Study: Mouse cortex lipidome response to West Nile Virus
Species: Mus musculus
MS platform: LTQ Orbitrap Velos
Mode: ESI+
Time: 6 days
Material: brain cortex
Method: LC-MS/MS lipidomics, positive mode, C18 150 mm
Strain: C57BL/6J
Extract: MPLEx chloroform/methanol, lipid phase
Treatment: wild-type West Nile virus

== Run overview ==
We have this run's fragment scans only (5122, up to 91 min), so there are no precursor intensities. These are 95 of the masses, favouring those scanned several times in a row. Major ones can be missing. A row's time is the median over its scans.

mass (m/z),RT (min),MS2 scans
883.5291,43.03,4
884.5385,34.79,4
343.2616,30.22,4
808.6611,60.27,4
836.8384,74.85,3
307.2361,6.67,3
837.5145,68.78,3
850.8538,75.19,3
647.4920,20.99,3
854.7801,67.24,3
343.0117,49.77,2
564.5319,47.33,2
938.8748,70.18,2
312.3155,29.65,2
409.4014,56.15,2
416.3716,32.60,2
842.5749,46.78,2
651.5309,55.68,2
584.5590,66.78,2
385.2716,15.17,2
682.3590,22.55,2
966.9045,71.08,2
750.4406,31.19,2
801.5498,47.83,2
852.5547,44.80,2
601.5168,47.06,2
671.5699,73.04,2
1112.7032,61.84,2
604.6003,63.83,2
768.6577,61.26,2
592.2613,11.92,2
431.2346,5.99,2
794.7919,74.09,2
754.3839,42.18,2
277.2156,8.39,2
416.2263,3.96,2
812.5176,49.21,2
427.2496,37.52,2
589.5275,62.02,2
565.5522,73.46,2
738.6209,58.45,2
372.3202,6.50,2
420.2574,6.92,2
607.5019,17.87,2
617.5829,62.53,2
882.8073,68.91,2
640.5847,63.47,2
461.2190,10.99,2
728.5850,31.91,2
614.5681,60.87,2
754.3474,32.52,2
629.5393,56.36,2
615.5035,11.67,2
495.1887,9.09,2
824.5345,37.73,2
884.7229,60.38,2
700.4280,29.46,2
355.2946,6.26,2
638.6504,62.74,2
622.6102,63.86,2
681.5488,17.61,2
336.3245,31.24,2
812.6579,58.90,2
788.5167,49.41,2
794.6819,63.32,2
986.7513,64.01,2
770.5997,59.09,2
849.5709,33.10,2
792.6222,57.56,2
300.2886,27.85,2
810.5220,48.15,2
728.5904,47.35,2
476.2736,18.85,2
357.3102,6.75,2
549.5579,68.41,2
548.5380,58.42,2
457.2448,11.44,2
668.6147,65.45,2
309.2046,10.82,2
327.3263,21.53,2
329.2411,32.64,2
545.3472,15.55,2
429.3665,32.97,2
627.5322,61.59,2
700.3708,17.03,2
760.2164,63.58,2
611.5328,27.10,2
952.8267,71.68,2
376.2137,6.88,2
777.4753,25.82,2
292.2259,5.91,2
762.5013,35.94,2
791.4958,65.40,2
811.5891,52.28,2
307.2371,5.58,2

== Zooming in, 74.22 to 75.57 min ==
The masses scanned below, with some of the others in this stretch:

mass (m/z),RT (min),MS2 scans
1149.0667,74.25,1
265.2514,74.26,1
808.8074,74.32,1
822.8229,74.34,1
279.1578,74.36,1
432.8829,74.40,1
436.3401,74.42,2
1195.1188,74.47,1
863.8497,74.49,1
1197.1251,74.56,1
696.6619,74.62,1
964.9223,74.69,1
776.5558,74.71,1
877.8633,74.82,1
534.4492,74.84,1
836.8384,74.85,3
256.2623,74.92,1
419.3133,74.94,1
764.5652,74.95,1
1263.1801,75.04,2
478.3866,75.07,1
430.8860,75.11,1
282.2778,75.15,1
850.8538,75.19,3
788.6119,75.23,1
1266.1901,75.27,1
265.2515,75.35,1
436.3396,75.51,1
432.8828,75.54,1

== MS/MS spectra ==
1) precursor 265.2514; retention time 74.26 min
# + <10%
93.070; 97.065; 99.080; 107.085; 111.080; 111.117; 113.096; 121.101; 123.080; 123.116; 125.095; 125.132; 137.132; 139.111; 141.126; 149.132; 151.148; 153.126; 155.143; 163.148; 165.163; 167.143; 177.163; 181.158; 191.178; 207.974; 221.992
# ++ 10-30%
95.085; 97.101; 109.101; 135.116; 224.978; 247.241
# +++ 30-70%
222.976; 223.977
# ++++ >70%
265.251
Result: Composition C18H33O+; not identified further.
Peaks: m/z 265.251 precursor; m/z 247.241 C18H31+ (loss of H2O); m/z 191.178 C14H23+ (loss of C4H10O); m/z 177.163 C13H21+ (loss of C5H12O); m/z 165.163 C12H21+ (loss of C6H12O); m/z 163.148 C12H19+ (loss of C6H14O); m/z 151.148 C11H19+ (loss of C7H14O); m/z 149.132 C11H17+ (loss of C7H16O); m/z 139.111 C9H15O+ (loss of C9H18); m/z 137.132 C10H17+ (loss of C8H16O); m/z 135.116 C10H15+ (loss of C8H18O); m/z 125.132 C9H17+ (loss of C9H16O); m/z 125.095 C8H13O+ (loss of C10H20); m/z 123.116 C9H15+ (loss of C9H18O); m/z 121.101 C9H13+ (loss of C9H20O); m/z 111.117 C8H15+ (loss of C10H18O); m/z 111.080 C7H11O+ (loss of C11H22); m/z 109.101 C8H13+ (loss of C10H20O); m/z 107.085 C8H11+ (loss of C10H22O); m/z 97.101 C7H13+ (loss of C11H20O); m/z 97.065 C6H9O+ (loss of C12H24); m/z 95.085 C7H11+ (loss of C11H22O); m/z 93.070 C7H9+ (loss of C11H24O)

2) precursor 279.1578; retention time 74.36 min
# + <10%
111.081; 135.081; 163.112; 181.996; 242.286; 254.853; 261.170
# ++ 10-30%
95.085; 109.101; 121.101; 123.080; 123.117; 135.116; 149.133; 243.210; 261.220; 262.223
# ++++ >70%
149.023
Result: C16H23O4+; most likely C16H22O4 as [M+H]+. No structure assigned. Likely class: Benzene and substituted derivatives. A better scan would help confirm this.
Peaks: m/z 149.133 C11H17+ (loss of C5H6O4); m/z 149.023 C8H5O3+ (loss of C8H18O); m/z 135.116 C10H15+ (loss of C6H8O4); m/z 135.081 C9H11O+ (loss of C7H12O3); m/z 123.117 C9H15+ (loss of C7H8O4); m/z 123.080 C8H11O+ (loss of C8H12O3); m/z 121.101 C9H13+ (loss of C7H10O4); m/z 111.081 C7H11O+ (loss of C9H12O3); m/z 109.101 C8H13+ (loss of C8H10O4); m/z 95.085 C7H11+ (loss of C9H12O4)

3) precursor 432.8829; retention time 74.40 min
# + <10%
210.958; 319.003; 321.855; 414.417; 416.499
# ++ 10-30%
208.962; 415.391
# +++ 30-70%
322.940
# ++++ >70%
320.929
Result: Reads as inorganic or metal-containing ion. A better scan would help confirm this.

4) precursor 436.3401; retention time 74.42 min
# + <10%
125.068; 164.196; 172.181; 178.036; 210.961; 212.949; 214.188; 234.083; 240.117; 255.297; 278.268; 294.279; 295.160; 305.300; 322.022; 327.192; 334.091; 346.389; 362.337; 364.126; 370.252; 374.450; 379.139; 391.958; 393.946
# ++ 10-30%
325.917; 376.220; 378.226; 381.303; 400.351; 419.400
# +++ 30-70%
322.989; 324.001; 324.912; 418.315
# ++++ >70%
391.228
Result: Best ion formula, uncertain: C26H46NO4+. Much of the strong signal is not assigned to this ion.

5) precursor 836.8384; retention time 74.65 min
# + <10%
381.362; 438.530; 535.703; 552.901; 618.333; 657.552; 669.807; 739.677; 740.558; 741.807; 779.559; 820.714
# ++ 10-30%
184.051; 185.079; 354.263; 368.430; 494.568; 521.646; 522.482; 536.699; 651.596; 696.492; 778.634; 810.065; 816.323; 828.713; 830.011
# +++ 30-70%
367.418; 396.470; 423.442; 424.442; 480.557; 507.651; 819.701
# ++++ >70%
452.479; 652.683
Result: Best ion formula, uncertain: C54H110NO4+. A better scan would help confirm this. Much of the strong signal is not assigned to this ion.

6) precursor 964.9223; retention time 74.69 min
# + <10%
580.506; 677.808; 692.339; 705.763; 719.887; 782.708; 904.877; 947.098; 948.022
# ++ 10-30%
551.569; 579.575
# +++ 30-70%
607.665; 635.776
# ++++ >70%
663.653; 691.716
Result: Best ion formula, uncertain: C61H122NO6+.

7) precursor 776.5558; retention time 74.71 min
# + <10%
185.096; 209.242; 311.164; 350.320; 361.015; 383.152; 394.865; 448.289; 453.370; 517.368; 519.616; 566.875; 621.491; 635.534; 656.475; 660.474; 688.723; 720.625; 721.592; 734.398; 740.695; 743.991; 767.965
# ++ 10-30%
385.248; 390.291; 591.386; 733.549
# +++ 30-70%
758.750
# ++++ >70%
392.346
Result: Best ion formula, uncertain: C45H79NO7P+.

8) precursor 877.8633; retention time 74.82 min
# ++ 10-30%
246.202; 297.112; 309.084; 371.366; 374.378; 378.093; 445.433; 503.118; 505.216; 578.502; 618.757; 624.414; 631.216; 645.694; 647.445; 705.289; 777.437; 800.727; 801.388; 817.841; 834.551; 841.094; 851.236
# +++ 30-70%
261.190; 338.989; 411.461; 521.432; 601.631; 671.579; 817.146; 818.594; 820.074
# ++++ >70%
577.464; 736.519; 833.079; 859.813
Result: Best ion formula, uncertain: C56H113N2O4+. Another ion of the same compound would help confirm this.

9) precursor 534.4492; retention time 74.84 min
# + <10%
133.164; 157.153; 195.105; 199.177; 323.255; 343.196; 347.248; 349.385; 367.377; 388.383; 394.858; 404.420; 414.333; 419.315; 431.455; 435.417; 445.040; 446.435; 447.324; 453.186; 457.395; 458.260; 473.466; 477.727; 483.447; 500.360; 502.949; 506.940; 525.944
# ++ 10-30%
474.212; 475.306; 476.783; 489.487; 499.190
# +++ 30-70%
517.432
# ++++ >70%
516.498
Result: Best ion formula, uncertain: C33H60NO4+. Much of the strong signal is not assigned to this ion.

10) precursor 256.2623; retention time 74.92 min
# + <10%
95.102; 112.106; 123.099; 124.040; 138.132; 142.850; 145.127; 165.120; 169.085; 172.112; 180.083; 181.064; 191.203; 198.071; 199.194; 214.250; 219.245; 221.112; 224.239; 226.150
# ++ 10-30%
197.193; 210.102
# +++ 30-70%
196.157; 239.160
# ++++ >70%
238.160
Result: Best ion formula, uncertain: C16H34NO+.

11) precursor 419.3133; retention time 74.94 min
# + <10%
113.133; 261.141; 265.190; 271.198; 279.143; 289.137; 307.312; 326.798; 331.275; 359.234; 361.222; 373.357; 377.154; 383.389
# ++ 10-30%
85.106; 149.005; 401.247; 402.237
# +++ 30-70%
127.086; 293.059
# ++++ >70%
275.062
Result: Composition C26H43O4+; not identified further. A better scan would help confirm this. Much of the strong signal is not assigned to this ion.

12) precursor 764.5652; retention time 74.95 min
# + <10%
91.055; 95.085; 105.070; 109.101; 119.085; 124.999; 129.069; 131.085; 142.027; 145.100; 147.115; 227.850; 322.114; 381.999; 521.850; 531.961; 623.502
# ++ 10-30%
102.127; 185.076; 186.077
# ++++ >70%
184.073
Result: By mass alone: 131.085 C10H11+, 102.127 C6H16N+, 95.085 C7H11+.

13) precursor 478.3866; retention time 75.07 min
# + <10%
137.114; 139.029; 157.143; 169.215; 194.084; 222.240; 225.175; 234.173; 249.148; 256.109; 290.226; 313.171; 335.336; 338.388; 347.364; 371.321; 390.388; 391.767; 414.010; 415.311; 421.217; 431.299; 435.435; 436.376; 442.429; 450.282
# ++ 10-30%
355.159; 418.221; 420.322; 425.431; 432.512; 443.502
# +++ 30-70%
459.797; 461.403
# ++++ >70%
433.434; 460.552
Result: Best ion formula, uncertain: C29H52NO4+. A better scan would help confirm this. Much of the strong signal is not assigned to this ion.

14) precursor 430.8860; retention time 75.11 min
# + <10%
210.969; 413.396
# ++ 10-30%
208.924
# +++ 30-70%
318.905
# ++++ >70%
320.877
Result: Reads as inorganic or metal-containing ion.

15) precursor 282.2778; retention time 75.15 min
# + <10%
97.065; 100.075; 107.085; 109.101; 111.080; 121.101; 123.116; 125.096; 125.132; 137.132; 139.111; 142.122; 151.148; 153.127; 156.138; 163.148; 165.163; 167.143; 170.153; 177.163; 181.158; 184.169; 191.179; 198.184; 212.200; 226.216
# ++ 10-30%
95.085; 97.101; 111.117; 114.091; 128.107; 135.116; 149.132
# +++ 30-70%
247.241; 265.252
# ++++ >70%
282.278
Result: A weak lead: FA 18:1 amide, C18H35NO, [M+H]+.
Peaks: m/z 282.278 precursor; m/z 265.252 C18H33O+ (loss of NH3); m/z 247.241 C18H31+ (loss of H2O + NH3); m/z 226.216 C14H28NO+ (loss of C4H8); m/z 212.200 C13H26NO+ (loss of C5H10); m/z 198.184 C12H24NO+ (loss of C6H12); m/z 184.169 C11H22NO+ (loss of C7H14); m/z 181.158 C12H21O+ (loss of C6H15N); m/z 170.153 C10H20NO+ (loss of C8H16); m/z 167.143 C11H19O+ (loss of C7H17N); m/z 165.163 C12H21+ (loss of C6H15NO); m/z 156.138 C9H18NO+ (loss of C9H18); m/z 153.127 C10H17O+ (loss of C8H19N); m/z 151.148 C11H19+ (loss of C7H17NO); m/z 149.132 C11H17+; m/z 142.122 C8H16NO+ (loss of C10H20); m/z 139.111 C9H15O+ (loss of C9H21N); m/z 137.132 C10H17+ (loss of C8H19NO); m/z 135.116 C10H15+; m/z 128.107 C7H14NO+ (loss of C11H22); m/z 125.132 C9H17+ (loss of C9H19NO); m/z 125.096 C8H13O+ (loss of C10H23N); m/z 123.116 C9H15+ (loss of C9H21NO); m/z 121.101 C9H13+; m/z 114.091 C6H12NO+ (loss of C12H24); m/z 111.117 C8H15+ (loss of C10H21NO); m/z 111.080 C7H11O+ (loss of C11H25N); m/z 109.101 C8H13+ (loss of C10H23NO); m/z 107.085 C8H11+; m/z 100.075 C5H10NO+ (loss of C13H26); m/z 97.101 C7H13+ (loss of C11H23NO); m/z 97.065 C6H9O+ (loss of C12H27N); m/z 95.085 C7H11+ (loss of C11H25NO)

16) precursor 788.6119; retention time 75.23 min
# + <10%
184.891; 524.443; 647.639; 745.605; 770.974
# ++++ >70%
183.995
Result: Best ion formula, uncertain: C44H87NO8P+. A better scan would help confirm this.

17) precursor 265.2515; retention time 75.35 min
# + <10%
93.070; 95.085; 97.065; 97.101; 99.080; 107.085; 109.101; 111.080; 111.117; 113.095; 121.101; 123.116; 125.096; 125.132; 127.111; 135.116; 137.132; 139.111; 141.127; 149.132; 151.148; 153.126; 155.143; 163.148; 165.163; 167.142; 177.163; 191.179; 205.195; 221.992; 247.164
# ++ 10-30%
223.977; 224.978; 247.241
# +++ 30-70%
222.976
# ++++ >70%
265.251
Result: Composition C18H33O+; not identified further. Likely class: Fatty Acyls.
Peaks: m/z 265.251 precursor; m/z 247.241 C18H31+ (loss of H2O); m/z 191.179 C14H23+ (loss of C4H10O); m/z 177.163 C13H21+ (loss of C5H12O); m/z 165.163 C12H21+ (loss of C6H12O); m/z 163.148 C12H19+ (loss of C6H14O); m/z 151.148 C11H19+ (loss of C7H14O); m/z 149.132 C11H17+ (loss of C7H16O); m/z 139.111 C9H15O+ (loss of C9H18); m/z 137.132 C10H17+ (loss of C8H16O); m/z 135.116 C10H15+ (loss of C8H18O); m/z 125.096 C8H13O+ (loss of C10H20); m/z 123.116 C9H15+ (loss of C9H18O); m/z 121.101 C9H13+ (loss of C9H20O); m/z 111.117 C8H15+ (loss of C10H18O); m/z 111.080 C7H11O+ (loss of C11H22); m/z 109.101 C8H13+ (loss of C10H20O); m/z 107.085 C8H11+ (loss of C10H22O); m/z 97.101 C7H13+ (loss of C11H20O); m/z 97.065 C6H9O+ (loss of C12H24); m/z 95.085 C7H11+ (loss of C11H22O)

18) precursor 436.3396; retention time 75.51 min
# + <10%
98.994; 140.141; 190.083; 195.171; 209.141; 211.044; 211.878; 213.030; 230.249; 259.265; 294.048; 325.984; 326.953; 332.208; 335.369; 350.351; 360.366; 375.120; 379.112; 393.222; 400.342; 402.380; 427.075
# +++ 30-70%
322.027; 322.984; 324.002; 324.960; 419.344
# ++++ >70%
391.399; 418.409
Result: Best ion formula, uncertain: C26H46NO4+. Much of the strong signal is not assigned to this ion.

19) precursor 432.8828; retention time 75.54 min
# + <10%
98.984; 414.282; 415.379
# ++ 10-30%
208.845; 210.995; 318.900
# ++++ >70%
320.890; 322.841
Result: Reads as inorganic or metal-containing ion. A better scan would help confirm this.

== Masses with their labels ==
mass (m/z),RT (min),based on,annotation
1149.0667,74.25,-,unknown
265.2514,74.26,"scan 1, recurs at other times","C18H33O+ (perhaps background, or a peak's tail)"
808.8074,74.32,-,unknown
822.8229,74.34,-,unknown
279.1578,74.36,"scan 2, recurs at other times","probably C16H22O4 [M+H]+ (perhaps background, or a peak's tail)"
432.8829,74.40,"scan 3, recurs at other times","probably an inorganic or metal-containing ion (perhaps background, or a peak's tail)"
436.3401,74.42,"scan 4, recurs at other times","tentatively C26H46NO4+ (the spectrum may be mixed) (perhaps background, or a peak's tail)"
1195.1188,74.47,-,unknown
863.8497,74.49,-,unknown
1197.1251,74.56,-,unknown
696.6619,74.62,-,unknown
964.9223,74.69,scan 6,tentatively C61H122NO6+
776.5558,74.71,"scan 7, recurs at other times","tentatively C45H79NO7P+ (perhaps background, or a peak's tail)"
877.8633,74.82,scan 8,tentatively C56H113N2O4+
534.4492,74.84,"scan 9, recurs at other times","tentatively C33H60NO4+ (the spectrum may be mixed) (perhaps background, or a peak's tail)"
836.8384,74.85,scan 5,tentatively C54H110NO4+ (the spectrum may be mixed)
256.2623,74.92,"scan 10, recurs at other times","tentatively C16H34NO+ (perhaps background, or a peak's tail)"
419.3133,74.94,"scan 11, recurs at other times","probably C26H43O4+ (the spectrum may be mixed) (perhaps background, or a peak's tail)"
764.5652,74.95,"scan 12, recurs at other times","unknown (perhaps background, or a peak's tail)"
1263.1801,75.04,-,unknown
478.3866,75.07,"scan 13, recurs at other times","tentatively C29H52NO4+ (the spectrum may be mixed) (perhaps background, or a peak's tail)"
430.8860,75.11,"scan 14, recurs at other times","probably an inorganic or metal-containing ion (perhaps background, or a peak's tail)"
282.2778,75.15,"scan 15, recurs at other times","tentatively FA 18:1 amide, C18H35NO [M+H]+, usually a lab contaminant (perhaps background, or a peak's tail)"
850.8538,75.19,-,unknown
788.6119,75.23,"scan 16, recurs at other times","tentatively C44H87NO8P+ (perhaps background, or a peak's tail)"
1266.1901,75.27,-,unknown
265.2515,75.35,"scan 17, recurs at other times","C18H33O+ (perhaps background, or a peak's tail)"
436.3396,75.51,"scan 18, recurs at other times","tentatively C26H46NO4+ (the spectrum may be mixed) (perhaps background, or a peak's tail)"
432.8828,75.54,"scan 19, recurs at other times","probably an inorganic or metal-containing ion (perhaps background, or a peak's tail)"